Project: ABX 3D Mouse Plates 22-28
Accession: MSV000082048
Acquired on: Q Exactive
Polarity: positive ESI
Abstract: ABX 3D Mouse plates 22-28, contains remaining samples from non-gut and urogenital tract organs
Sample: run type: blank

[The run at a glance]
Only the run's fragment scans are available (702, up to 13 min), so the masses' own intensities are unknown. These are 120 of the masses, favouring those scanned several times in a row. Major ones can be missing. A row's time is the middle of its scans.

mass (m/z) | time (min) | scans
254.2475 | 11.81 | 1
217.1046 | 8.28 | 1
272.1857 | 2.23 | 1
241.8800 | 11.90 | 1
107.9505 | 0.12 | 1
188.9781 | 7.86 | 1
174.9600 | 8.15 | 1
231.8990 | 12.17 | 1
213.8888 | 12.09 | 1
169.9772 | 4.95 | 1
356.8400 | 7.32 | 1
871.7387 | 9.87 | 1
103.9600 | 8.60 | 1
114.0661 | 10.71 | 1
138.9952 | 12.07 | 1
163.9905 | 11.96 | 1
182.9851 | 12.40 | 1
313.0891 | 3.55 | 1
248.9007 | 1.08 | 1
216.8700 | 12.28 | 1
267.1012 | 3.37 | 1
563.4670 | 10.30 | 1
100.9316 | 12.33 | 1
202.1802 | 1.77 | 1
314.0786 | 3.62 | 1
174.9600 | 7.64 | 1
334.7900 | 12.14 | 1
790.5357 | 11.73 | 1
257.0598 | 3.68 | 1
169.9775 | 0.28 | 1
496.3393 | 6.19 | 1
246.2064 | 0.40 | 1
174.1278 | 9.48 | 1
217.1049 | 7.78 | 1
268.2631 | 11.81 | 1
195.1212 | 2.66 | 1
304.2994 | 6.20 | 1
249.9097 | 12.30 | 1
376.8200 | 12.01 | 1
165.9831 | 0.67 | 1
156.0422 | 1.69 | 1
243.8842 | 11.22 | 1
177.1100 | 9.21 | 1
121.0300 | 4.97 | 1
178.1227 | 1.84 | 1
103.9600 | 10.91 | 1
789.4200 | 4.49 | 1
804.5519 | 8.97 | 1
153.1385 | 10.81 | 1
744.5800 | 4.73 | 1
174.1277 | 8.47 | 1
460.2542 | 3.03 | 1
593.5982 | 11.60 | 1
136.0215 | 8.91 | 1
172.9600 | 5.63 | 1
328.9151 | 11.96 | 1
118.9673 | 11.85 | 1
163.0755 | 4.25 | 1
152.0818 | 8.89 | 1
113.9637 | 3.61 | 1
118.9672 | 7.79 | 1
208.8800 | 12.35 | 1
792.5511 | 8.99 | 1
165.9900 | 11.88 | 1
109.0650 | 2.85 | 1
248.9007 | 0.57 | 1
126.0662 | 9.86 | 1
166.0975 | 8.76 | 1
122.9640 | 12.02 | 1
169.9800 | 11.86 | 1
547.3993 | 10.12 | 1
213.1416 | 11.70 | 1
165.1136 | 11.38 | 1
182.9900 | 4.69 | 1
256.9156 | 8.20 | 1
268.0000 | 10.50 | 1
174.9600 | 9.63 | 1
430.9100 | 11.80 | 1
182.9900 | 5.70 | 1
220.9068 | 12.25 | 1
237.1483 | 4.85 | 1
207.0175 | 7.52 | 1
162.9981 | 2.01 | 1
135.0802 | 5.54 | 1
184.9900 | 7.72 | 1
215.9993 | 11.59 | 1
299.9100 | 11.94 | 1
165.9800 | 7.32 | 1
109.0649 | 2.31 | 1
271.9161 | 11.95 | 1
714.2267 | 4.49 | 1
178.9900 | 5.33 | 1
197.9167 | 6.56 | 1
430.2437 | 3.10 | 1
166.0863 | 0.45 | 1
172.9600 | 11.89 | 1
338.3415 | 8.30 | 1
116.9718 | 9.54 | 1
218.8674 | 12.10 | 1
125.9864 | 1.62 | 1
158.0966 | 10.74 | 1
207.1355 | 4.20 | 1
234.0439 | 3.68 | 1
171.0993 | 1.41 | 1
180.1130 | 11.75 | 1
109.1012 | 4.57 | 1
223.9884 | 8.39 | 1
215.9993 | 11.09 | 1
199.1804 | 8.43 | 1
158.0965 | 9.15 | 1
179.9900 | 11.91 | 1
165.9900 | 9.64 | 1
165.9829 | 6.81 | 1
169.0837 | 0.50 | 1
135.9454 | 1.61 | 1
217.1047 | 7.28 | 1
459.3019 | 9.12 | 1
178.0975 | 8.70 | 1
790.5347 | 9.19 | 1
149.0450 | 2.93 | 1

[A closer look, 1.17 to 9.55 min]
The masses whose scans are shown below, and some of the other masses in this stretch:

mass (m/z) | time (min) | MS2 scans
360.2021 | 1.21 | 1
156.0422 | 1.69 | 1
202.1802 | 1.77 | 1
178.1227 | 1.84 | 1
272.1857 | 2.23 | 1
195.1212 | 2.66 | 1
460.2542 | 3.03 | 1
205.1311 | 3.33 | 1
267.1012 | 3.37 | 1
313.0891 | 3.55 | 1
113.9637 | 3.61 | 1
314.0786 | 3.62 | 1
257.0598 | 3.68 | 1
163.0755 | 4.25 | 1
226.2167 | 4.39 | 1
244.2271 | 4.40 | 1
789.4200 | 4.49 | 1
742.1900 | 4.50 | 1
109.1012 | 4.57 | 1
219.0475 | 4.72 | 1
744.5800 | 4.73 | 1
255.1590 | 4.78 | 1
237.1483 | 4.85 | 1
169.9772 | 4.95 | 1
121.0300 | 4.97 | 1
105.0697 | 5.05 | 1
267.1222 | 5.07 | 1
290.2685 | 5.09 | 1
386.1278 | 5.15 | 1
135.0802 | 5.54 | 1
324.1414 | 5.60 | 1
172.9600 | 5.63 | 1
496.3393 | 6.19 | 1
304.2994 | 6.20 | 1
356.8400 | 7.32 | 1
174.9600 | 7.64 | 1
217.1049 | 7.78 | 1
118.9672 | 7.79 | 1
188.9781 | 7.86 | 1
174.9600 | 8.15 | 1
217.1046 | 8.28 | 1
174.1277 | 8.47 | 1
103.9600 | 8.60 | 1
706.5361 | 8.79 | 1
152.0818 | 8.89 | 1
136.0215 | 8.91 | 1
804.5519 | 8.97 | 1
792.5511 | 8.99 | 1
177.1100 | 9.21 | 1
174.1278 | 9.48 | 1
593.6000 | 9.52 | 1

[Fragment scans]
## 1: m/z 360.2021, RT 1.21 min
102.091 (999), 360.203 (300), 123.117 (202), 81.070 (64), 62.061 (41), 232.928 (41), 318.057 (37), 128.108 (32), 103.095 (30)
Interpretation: C17H30NO7+; most likely C17H29NO7 as [M+H]+. No structure assigned.
Structure candidates for C17H29NO7 [M+H]+, most likely first:
- 0.13 CC1(C)CC(OC(=O)CC(CC(=O)O)C(=O)O)CC(C)(C)N1CCO (in silico)
- 0.87 not listed

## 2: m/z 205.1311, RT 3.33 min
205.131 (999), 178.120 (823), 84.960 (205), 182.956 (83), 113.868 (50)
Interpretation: The ion is C10H18N2NaO+.

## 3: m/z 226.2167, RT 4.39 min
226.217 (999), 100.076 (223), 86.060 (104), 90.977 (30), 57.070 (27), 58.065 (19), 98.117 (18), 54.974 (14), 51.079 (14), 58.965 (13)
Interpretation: The ion is C14H28NO+.

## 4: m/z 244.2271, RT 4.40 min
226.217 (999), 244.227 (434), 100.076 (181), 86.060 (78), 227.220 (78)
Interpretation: C14H30NO2+; most likely C14H29NO2 as [M+H]+. No structure assigned.

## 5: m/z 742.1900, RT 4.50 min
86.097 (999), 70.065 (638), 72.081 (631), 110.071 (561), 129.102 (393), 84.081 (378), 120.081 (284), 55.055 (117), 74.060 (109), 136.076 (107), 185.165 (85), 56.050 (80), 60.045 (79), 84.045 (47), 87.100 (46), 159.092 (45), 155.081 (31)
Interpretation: Best formula C23H40N3O22P as [M+H]+; not identified further.

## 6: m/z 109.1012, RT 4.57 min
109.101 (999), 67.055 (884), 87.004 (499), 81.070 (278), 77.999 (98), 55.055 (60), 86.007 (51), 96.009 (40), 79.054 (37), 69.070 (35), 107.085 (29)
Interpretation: The ion is C8H13+.

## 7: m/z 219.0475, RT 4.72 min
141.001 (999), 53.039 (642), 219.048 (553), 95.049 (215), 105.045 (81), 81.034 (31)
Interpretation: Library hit: Diphenylsulfone; C12H10O2S; [M+H]+; c1cccc(S(=O)(=O)c2ccccc2)c1.

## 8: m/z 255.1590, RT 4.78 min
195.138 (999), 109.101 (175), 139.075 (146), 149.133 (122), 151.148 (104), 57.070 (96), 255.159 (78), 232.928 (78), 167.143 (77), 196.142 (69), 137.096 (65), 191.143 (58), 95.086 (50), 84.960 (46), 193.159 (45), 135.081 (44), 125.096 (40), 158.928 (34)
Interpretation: C14H23O4+; most likely C14H22O4 as [M+H]+. No structure assigned.

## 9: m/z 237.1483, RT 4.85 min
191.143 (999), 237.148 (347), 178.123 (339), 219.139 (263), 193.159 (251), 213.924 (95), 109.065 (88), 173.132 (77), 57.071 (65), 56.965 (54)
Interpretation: C14H21O3+; most likely C14H20O3 as [M+H]+. No structure assigned.

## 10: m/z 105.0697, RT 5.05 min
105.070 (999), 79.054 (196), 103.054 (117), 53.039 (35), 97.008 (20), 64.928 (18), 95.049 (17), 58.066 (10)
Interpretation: The ion is C8H9+.

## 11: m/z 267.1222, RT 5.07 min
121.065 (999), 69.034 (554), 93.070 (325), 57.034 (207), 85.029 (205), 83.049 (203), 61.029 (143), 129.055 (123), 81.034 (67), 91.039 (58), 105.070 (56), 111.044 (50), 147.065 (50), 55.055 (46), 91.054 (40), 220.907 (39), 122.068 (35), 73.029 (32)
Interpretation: The ion is C14H19O5+.
Structure candidates for C14H20O6 [M+H-H2O]+, most likely first:
- 0.06 Cc1ccc(C2OC(CO)C(O)C(C(O)CO)O2)cc1
- 0.06 Cc1ccc(C2OCC(O)C(C(O)C(O)CO)O2)cc1
- 0.88 not listed

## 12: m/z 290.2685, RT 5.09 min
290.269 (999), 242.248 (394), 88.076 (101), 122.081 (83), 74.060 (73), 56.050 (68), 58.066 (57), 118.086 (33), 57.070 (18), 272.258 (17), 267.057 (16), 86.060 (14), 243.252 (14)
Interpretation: C16H36NO3+; most likely C16H35NO3 as [M+H]+. No structure assigned.
Structure candidates for C16H35NO3 [M+H]+, most likely first:
- 0.49 N,N-bis(2-hydroxyethyl)dodecan-1-amine oxide, CCCCCCCCCCCC[N+]([O-])(CCO)CCO
- 0.51 not listed

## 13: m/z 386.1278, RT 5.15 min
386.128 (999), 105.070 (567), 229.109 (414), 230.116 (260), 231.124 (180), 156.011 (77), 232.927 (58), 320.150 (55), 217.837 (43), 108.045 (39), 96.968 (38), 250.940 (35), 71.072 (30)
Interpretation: C18H20N5O3S+; most likely C18H19N5O3S as [M+H]+. No structure assigned.

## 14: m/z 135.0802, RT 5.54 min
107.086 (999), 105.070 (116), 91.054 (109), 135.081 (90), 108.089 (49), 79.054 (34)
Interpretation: The ion is C9H11O+.

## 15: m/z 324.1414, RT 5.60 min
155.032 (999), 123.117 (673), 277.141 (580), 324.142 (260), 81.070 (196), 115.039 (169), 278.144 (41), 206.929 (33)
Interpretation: C14H23NNaO6+; most likely C14H23NO6 as [M+Na]+. No structure assigned.

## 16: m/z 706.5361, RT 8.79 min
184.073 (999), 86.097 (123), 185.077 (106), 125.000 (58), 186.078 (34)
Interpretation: Level 3: PC 30:0 | C38H76NO8P | [M+H]+.

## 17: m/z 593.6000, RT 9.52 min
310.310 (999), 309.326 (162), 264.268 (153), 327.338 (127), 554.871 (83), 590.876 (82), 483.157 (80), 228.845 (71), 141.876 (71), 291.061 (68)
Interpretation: C38H77N2O2+; most likely C38H76N2O2 as [M+H]+. No structure assigned.
Structure candidates for C38H76N2O2 [M+H]+, most likely first:
- 0.43 CCCCCCCCCCCCCCCCCC(=O)NCCNC(=O)CCCCCCCCCCCCCCCCC
- 0.12 N-(2-aminoethyl)-N-octadecanoyloctadecanamide, CCCCCCCCCCCCCCCCCC(=O)N(CCN)C(=O)CCCCCCCCCCCCCCCCC
- 0.45 not listed

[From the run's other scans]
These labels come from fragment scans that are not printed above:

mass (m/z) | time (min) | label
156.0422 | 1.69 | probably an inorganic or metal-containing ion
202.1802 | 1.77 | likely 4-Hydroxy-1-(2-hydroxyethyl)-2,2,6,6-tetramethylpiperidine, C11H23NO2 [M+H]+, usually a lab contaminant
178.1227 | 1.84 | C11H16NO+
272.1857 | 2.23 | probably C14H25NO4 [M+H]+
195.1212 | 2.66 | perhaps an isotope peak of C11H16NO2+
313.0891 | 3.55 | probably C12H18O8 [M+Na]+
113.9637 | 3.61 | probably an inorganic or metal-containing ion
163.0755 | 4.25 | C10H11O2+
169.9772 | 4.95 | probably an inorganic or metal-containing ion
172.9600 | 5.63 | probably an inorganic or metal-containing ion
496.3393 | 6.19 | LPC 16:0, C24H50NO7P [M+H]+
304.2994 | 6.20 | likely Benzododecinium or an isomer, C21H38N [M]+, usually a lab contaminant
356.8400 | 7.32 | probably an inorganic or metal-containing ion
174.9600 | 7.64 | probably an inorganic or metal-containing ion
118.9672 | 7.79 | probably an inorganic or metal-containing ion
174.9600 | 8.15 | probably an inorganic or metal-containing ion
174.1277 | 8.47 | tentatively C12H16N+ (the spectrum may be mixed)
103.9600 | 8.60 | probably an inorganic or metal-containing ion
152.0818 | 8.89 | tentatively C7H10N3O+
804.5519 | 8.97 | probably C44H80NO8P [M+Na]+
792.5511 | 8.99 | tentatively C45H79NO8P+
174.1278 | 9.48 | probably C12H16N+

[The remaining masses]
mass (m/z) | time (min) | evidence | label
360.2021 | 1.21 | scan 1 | probably C17H29NO7 [M+H]+
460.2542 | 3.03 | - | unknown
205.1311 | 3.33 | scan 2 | C10H18N2NaO+
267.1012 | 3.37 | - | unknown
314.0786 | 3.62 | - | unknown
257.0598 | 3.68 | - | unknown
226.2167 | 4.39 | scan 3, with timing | probably [M+H-H2O]+ of the molecule that gives 244.2271 (C14H29NO2)
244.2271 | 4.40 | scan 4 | probably C14H29NO2 [M+H]+
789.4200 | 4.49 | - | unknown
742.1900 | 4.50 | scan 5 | probably C23H40N3O22P [M+H]+
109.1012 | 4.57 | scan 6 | C8H13+
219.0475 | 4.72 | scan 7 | putatively Diphenylsulfone, C12H10O2S [M+H]+, usually a lab contaminant
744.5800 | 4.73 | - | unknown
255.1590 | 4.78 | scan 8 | probably C14H22O4 [M+H]+
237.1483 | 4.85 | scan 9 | probably C14H20O3 [M+H]+
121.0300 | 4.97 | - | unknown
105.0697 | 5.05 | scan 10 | C8H9+
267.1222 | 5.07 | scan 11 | C14H19O5+
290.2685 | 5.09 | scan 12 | probably C16H35NO3 [M+H]+
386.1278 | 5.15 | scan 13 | probably C18H19N5O3S [M+H]+
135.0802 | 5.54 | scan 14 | C9H11O+
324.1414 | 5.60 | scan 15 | probably C14H23NO6 [M+Na]+
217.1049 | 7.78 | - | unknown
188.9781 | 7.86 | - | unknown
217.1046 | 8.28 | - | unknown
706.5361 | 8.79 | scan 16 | PC 30:0, C38H76NO8P [M+H]+
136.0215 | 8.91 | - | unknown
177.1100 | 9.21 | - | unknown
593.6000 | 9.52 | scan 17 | probably C38H76N2O2 [M+H]+

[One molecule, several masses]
- At 4.40 min, 2 masses probably come from one molecule, C14H29NO2: 244.2271 [M+H]+ and 226.2167 [M+H-H2O]+.